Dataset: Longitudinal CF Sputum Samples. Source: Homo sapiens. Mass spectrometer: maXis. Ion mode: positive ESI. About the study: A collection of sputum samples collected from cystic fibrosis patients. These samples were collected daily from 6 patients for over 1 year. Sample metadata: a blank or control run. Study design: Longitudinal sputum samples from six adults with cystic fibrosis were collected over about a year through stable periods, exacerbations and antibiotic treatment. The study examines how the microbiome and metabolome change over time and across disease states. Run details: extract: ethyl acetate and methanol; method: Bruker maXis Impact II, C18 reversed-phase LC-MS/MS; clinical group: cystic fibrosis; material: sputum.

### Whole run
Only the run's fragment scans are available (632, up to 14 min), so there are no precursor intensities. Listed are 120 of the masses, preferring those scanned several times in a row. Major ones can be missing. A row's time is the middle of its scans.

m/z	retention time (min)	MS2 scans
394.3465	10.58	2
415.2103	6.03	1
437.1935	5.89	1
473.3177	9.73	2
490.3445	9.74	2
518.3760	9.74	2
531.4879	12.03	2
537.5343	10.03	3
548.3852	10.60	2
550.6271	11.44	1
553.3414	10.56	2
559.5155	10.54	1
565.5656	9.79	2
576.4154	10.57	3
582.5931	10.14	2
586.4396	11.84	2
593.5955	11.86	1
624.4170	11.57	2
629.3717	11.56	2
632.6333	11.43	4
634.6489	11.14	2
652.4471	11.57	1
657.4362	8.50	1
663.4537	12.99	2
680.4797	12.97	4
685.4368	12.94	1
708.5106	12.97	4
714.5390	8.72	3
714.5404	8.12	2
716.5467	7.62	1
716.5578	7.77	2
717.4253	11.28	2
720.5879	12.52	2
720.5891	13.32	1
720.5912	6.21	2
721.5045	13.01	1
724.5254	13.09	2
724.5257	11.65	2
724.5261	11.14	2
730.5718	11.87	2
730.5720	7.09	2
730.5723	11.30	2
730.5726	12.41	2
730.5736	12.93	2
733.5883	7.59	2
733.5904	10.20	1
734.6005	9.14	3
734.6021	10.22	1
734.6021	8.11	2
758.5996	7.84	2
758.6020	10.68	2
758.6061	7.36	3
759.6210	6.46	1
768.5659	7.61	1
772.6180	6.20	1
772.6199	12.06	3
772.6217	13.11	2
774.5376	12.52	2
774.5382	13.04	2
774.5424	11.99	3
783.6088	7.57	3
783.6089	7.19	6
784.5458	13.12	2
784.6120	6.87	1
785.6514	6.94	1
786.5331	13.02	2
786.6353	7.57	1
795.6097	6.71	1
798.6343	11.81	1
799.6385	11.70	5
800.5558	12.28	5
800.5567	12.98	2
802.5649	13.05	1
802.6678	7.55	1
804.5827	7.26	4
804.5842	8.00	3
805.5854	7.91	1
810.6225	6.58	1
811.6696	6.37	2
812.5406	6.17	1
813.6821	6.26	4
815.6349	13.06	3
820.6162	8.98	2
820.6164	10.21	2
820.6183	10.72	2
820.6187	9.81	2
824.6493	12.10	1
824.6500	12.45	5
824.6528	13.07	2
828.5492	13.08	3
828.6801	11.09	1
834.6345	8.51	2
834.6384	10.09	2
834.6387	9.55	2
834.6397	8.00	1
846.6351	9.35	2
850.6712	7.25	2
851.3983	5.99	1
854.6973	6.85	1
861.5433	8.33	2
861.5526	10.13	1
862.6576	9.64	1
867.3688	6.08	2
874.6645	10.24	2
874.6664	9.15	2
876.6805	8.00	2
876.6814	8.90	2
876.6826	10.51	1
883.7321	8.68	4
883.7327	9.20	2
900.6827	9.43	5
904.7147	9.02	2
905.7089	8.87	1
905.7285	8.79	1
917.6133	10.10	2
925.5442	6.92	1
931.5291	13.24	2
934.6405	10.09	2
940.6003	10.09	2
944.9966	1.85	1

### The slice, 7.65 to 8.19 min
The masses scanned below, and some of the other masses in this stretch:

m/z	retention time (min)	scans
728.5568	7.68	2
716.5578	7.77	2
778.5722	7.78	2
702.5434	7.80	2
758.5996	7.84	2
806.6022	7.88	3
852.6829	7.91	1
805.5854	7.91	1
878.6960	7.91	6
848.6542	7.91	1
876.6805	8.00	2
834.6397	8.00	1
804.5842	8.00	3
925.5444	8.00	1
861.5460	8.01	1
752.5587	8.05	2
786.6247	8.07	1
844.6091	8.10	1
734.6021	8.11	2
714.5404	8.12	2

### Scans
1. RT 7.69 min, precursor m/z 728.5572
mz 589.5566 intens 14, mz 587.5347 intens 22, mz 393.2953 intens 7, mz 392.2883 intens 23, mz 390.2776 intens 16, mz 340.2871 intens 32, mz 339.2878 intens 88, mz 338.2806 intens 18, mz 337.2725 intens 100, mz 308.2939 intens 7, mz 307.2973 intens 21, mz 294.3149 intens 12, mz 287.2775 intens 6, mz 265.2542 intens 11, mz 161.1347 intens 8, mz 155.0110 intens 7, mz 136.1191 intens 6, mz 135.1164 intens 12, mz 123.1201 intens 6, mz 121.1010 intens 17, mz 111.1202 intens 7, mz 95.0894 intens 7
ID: Likely the lipid PE O-36:3 (C41H78NO7P, [M+H]+). This scan alone may not settle the call. (p = 0.88).
Peak assignments:
589.5566: C39H73O3+
587.5347: C39H71O3+
393.2953: C24H41O4+
392.2883: C20H43NO4P+
339.2878: C21H39O3+
337.2725: C21H37O3+
308.2939: C20H38NO+
307.2973: C21H39O+
294.3149: C20H40N+
265.2542: C18H33O+
135.1164: C10H15+
121.1010: C9H13+

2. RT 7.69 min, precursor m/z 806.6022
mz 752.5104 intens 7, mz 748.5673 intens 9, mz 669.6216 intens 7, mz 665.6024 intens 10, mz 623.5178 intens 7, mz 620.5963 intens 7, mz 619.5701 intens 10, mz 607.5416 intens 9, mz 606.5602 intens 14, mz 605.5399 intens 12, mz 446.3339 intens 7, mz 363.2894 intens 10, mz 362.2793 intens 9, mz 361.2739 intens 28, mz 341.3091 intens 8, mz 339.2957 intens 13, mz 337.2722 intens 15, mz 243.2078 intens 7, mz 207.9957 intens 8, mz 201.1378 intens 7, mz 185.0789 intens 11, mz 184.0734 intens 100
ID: Best ion formula, uncertain: C47H85NO7P+.
Peak assignments:
748.5673: C44H79NO6P+ (C3H6O lost)
669.6216: C45H81O3+
620.5963: C40H78NO3+
619.5701: C40H75O4+
363.2894: C23H39O3+
361.2739: C23H37O3+
337.2722: C21H37O3+
243.2078: C18H27+

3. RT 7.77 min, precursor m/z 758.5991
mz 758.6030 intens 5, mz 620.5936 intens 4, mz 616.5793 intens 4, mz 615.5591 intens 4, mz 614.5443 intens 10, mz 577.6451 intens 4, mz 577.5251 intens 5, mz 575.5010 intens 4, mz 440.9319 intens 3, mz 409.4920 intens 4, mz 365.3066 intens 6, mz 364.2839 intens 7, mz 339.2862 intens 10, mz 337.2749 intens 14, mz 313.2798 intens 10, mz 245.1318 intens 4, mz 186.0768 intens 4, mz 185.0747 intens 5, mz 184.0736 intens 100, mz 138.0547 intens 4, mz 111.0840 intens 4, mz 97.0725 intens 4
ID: Best ion formula, uncertain: C43H85NO7P+.
Peak assignments:
758.6030: C43H85NO7P+ precursor
616.5793: C37H79NO3P+
577.5251: C34H74O4P+
575.5010: C37H67O4+
364.2839: C22H38NO3+
339.2862: C21H39O3+
337.2749: C21H37O3+

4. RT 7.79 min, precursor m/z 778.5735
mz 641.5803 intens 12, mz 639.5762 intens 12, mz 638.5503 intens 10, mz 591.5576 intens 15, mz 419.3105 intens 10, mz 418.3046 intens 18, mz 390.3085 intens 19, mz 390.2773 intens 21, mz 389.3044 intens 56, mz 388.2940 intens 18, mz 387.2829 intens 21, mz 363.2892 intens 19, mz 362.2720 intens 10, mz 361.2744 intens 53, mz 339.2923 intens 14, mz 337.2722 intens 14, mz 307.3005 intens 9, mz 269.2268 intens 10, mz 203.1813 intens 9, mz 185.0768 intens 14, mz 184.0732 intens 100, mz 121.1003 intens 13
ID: Best ion formula, uncertain: C45H81NO7P+. (p = 0.74). Likely class: Glycerophospholipids.
Peak assignments:
418.3046: C22H45NO4P+
389.3044: C25H41O3+
388.2940: C21H43NO3P+
363.2892: C23H39O3+
361.2744: C23H37O3+
337.2722: C21H37O3+
307.3005: C21H39O+
269.2268: C20H29+
121.1003: C9H13+

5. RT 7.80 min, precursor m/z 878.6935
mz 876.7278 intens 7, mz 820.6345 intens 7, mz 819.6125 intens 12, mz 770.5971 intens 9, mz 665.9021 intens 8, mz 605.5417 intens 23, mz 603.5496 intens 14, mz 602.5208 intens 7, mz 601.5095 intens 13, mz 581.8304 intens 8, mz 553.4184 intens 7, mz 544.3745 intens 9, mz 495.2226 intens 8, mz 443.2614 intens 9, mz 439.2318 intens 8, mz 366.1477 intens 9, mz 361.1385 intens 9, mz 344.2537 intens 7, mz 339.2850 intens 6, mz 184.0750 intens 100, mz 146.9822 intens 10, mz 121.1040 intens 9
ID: Tentatively the lipid PC O-44:5 (C52H96NO7P, [M+H]+). This scan alone may not settle the call. (p = 0.68).
Peak assignments:
770.5971: C44H85NO7P+
602.5208: C35H73NO4P+
553.4184: C29H62O7P+
544.3745: C29H55NO6P+
361.1385: C16H26O7P+

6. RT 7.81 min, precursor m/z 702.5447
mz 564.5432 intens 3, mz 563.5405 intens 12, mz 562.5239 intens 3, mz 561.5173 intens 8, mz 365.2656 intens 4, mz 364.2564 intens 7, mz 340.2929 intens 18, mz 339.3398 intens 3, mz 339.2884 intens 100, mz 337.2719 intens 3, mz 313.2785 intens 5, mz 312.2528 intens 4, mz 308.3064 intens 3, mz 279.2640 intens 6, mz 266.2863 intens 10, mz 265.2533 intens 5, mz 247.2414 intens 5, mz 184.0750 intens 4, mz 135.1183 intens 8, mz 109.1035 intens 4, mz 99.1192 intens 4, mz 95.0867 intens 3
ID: Ion formula C39H77NO7P+; adduct and structure open. (p = 1.00). Likely class: Glycerophospholipids.
Peak assignments:
563.5405: C37H71O3+
365.2656: C22H37O4+
339.2884: C21H39O3+
265.2533: C18H33O+
247.2414: C18H31+

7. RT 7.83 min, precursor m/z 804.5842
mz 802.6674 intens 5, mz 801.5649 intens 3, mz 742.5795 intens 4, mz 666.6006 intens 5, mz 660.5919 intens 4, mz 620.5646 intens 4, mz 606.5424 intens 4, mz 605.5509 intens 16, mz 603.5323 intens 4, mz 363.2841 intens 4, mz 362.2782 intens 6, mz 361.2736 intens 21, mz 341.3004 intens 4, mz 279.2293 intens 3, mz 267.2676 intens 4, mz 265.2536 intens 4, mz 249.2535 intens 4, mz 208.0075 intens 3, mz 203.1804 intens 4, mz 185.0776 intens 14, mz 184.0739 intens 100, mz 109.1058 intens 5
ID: Formula only (level 4): ion C47H83NO7P+; adduct uncertain.
Peak assignments:
606.5424: C38H72NO4+
605.5509: C39H73O4+
361.2736: C23H37O3+
265.2536: C18H33O+
203.1804: C15H23+

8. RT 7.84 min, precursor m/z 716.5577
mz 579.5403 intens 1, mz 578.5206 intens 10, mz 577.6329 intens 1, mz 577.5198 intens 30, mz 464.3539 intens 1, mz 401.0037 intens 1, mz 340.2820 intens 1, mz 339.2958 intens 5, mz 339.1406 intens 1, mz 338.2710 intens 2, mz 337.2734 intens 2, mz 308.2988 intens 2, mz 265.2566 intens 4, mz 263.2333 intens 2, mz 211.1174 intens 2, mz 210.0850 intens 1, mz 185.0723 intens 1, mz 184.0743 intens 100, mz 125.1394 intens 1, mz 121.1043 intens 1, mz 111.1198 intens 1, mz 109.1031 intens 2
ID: Level 3: PC O-32:2 | C40H78NO7P | [M+H]+.
Peak assignments:
577.5198: C37H69O4+

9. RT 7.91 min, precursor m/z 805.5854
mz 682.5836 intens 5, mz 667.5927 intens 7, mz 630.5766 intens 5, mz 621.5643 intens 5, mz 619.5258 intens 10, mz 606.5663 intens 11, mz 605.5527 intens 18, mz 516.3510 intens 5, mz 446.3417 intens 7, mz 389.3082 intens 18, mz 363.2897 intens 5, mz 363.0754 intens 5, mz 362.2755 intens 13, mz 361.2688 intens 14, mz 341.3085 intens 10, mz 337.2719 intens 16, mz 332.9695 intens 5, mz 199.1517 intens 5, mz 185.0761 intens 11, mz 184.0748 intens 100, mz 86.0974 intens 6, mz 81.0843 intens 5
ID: Tentatively the lipid SM 41:7;O3 (C46H81N2O7P, [M+H]+). (p = 0.57).
Peak assignments:
86.0974: C5H12N+

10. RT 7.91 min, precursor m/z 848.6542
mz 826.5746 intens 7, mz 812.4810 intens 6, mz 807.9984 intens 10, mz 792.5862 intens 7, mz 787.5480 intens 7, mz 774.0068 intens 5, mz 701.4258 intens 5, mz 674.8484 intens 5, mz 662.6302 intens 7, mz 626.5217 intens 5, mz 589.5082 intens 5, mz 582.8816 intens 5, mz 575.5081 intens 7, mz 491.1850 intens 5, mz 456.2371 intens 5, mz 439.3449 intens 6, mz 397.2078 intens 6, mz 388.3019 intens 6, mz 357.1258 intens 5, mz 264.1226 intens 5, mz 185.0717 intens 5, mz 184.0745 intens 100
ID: ether phosphatidylcholine; PC O-42:6; C50H90NO7P; [M+H]+. Sum composition; the individual chains are not resolved.
Peak assignments:
792.5862: C46H83NO7P+ (C4H8 lost)
626.5217: C37H73NO4P+
264.1226: C14H18NO4+

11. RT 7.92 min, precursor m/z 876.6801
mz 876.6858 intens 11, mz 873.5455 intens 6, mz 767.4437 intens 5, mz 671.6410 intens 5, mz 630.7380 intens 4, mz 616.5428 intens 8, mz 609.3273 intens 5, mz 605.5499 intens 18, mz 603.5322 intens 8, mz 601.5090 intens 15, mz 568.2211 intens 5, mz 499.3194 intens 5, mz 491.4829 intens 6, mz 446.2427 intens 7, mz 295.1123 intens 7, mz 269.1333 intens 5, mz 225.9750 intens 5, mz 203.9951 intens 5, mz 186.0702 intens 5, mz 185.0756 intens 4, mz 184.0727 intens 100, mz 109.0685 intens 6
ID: Lipid: PC O-44:6 (C52H94NO7P, [M+H]+). Sum composition; the individual chains are not resolved.
Peak assignments:
876.6858: C52H95NO7P+ precursor
616.5428: C36H75NO4P+
605.5499: C39H73O4+
603.5322: C39H71O4+
499.3194: C27H48O6P+
491.4829: C33H63O2+
295.1123: C22H15O+
269.1333: C21H17+

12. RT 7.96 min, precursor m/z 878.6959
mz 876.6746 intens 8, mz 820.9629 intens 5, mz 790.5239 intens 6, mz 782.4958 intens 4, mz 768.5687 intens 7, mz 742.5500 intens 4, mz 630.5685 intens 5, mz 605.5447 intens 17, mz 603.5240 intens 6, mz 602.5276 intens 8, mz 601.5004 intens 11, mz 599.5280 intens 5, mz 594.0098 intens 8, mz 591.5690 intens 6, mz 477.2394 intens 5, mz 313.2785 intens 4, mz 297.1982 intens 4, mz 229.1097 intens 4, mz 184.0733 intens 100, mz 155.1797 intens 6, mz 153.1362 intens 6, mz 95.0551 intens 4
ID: ether phosphatidylcholine; PC O-44:5; C52H96NO7P; [M+H]+.
Peak assignments:
602.5276: C35H73NO4P+
591.5690: C39H75O3+
155.1797: C11H23+

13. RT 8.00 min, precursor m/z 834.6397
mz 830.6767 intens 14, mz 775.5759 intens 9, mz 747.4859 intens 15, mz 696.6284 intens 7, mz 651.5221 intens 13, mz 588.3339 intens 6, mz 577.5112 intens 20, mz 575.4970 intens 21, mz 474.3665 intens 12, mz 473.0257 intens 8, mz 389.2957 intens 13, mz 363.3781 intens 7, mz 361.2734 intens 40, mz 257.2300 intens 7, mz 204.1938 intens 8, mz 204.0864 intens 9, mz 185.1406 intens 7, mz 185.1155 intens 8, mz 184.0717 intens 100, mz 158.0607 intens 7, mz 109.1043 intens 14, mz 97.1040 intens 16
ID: Best ion formula, uncertain: C49H89NO7P+. This scan alone may not settle the call. (p = 0.73).
Peak assignments:
696.6284: C46H82NO3+
474.3665: C26H53NO4P+
361.2734: C23H37O3+
204.1938: C11H26NO2+
185.1155: C10H17O3+
158.0607: C10H8NO+

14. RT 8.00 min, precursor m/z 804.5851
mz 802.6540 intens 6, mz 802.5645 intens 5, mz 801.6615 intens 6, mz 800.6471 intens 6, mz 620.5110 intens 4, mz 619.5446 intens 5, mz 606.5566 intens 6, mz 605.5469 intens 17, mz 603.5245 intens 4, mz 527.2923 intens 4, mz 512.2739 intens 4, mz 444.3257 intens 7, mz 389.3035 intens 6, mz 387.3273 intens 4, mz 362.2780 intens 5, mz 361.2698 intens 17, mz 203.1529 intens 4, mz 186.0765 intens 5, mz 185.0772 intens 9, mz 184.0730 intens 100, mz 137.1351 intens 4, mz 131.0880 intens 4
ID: Formula only (level 4): ion C47H83NO7P+; adduct uncertain.
Peak assignments:
605.5469: C39H73O4+
444.3257: C24H47NO4P+
389.3035: C25H41O3+
362.2780: C19H41NO3P+
361.2698: C23H37O3+

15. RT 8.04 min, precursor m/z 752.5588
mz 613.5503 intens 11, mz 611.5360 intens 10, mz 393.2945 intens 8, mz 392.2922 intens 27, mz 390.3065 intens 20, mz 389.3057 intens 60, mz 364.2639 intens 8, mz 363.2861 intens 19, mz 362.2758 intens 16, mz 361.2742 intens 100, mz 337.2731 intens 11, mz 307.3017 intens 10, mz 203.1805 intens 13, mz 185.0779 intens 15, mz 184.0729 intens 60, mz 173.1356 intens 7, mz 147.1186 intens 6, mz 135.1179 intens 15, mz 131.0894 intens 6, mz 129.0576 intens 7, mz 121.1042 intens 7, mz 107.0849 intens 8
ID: Ion formula C43H79NO7P+; adduct and structure open. (p = 0.99). Likely class: Glycerophospholipids.
Peak assignments:
611.5360: C41H71O3+
389.3057: C25H41O3+
364.2639: C25H34NO+
363.2861: C23H39O3+
361.2742: C23H37O3+
337.2731: C21H37O3+
203.1805: C15H23+
135.1179: C10H15+
107.0849: C8H11+

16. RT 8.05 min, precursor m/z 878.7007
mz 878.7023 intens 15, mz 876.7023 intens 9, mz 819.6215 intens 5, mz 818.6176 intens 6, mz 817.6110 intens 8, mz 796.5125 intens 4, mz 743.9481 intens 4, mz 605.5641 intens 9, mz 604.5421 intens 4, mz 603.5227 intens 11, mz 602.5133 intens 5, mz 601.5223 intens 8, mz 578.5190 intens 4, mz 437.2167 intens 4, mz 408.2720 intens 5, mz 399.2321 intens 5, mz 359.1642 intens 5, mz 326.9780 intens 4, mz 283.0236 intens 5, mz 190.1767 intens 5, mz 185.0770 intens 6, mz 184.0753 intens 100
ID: Tentatively the lipid PC O-44:5 (C52H96NO7P, [M+H]+). (p = 0.57).
Peak assignments:
878.7023: C52H97NO7P+ precursor
819.6215: C49H88O7P+ (C3H9N lost)
604.5421: C35H75NO4P+
602.5133: C38H68NO4+
601.5223: C39H69O4+

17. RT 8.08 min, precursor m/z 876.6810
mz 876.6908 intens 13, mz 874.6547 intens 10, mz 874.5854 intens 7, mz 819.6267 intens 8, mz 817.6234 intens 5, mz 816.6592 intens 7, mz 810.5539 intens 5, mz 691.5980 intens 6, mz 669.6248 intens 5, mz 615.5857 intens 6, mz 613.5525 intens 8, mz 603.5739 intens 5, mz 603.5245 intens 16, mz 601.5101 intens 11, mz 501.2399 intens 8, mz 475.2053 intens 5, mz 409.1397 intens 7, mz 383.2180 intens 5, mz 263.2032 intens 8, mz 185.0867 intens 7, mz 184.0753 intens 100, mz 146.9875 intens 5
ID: Tentatively the lipid PC O-44:6 (C52H94NO7P, [M+H]+). (p = 0.57).
Peak assignments:
876.6908: C52H95NO7P+ precursor
819.6267: C49H88O7P+ (C3H7N lost)
816.6592: C50H91NO5P+ (C2H4O2 lost)
613.5525: C41H73O3+
603.5739: C40H75O3+

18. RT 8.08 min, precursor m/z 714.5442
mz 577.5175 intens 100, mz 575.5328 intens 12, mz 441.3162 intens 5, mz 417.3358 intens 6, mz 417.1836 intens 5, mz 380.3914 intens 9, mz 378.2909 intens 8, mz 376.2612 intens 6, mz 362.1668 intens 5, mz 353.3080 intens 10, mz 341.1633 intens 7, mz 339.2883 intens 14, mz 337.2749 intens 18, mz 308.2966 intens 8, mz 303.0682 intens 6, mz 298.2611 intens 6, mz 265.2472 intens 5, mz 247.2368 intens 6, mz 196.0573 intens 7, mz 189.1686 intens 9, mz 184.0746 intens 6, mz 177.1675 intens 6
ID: Likely the lipid PE 35:1 (C40H78NO8P, [M+H-H2O]+). (p = 0.74).
Peak assignments:
577.5175: C37H69O4+
417.3358: C27H45O3+
339.2883: C21H39O3+
337.2749: C21H37O3+
308.2966: C20H38NO+

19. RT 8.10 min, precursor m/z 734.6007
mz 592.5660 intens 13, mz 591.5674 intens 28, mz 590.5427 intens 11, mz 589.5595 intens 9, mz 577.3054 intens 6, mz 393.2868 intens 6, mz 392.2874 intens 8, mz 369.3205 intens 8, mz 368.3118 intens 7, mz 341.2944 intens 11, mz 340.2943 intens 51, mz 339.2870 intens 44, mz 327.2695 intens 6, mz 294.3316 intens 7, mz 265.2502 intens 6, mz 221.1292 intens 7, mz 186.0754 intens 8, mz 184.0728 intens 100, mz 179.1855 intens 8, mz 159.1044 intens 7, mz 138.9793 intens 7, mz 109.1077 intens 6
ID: Level 3: PC O-33:0 | C41H84NO7P | [M+H]+.
Peak assignments:
592.5660: C38H74NO3+
591.5674: C39H75O3+
368.3118: C22H42NO3+
339.2870: C21H39O3+
327.2695: C23H35O+
265.2502: C18H33O+
221.1292: C10H22O3P+
138.9793: C2H4O5P+

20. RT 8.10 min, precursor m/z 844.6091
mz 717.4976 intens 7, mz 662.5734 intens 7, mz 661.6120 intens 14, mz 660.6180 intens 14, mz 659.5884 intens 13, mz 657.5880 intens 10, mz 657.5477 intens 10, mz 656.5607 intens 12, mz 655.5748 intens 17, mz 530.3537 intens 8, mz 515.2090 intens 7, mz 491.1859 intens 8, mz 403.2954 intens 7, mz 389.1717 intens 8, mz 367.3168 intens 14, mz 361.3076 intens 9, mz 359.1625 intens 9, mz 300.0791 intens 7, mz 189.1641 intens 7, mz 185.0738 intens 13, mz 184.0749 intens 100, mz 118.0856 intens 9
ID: Tentatively the lipid PS 40:2 (C46H86NO10P, [M+H]+). This scan alone may not settle the call. (p = 0.56).
Peak assignments:
661.6120: C43H81O4+
657.5477: C42H73O5+
656.5607: C42H74NO4+
655.5748: C40H80O4P+
367.3168: C23H43O3+
361.3076: C24H41O2+
189.1641: C14H21+
118.0856: C5H12NO2+

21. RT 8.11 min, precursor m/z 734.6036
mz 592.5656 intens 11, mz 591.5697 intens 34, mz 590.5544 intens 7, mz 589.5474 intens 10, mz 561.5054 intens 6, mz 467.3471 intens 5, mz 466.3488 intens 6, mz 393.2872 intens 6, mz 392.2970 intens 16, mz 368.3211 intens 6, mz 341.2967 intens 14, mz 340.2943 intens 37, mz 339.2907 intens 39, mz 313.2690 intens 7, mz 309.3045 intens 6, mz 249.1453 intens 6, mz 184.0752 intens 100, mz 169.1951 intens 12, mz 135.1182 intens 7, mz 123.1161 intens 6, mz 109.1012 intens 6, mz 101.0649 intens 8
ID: Tentatively the lipid PC O-33:0 (C41H84NO7P, [M+H]+). (p = 0.57).
Peak assignments:
592.5656: C38H74NO3+
591.5697: C39H75O3+
467.3471: C24H52O6P+
169.1951: C12H25+
123.1161: C9H15+
109.1012: C8H13+

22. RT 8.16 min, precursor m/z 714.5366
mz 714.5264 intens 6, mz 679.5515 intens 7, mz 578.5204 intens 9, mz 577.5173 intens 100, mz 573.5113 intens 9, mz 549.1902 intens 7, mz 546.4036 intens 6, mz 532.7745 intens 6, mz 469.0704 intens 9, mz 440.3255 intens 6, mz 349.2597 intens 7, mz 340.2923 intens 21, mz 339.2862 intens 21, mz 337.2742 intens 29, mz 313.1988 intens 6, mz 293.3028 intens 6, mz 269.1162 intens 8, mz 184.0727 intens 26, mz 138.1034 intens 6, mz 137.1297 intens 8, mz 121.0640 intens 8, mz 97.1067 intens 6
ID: Best ion formula, uncertain: C40H77NO7P+. This scan alone may not settle the call. (p = 0.71).
Peak assignments:
577.5173: C37H69O4+
440.3255: C25H47NO3P+
339.2862: C21H39O3+
337.2742: C21H37O3+
121.0640: C8H9O+

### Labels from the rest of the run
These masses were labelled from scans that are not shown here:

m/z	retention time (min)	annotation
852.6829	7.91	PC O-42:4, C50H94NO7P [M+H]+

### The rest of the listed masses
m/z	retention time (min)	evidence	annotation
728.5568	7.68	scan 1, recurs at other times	likely PE O-36:3, C41H78NO7P [M+H]+ (perhaps background, or a peak's tail)
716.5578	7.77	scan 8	PC O-32:2, C40H78NO7P [M+H]+
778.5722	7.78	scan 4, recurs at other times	tentatively C45H81NO7P+ (perhaps background, or a peak's tail)
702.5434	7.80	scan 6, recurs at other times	C39H77NO7P+ (perhaps background, or a peak's tail)
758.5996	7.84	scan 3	tentatively C43H85NO7P+
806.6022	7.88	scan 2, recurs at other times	tentatively C47H85NO7P+ (perhaps background, or a peak's tail)
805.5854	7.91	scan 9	tentatively SM 41:7;O3, C46H81N2O7P [M+H]+
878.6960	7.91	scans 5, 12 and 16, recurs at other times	PC O-44:5, C52H96NO7P [M+H]+ (perhaps background, or a peak's tail)
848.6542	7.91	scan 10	PC O-42:6, C50H90NO7P [M+H]+
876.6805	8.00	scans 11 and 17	PC O-44:6, C52H94NO7P [M+H]+
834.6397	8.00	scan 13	tentatively C49H89NO7P+
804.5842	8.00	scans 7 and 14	C47H83NO7P+
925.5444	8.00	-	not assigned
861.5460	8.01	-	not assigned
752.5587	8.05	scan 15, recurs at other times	C43H79NO7P+ (perhaps background, or a peak's tail)
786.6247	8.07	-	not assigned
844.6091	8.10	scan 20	tentatively PS 40:2, C46H86NO10P [M+H]+
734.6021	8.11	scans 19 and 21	PC O-33:0, C41H84NO7P [M+H]+
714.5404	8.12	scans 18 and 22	likely PE 35:1, C40H78NO8P [M+H-H2O]+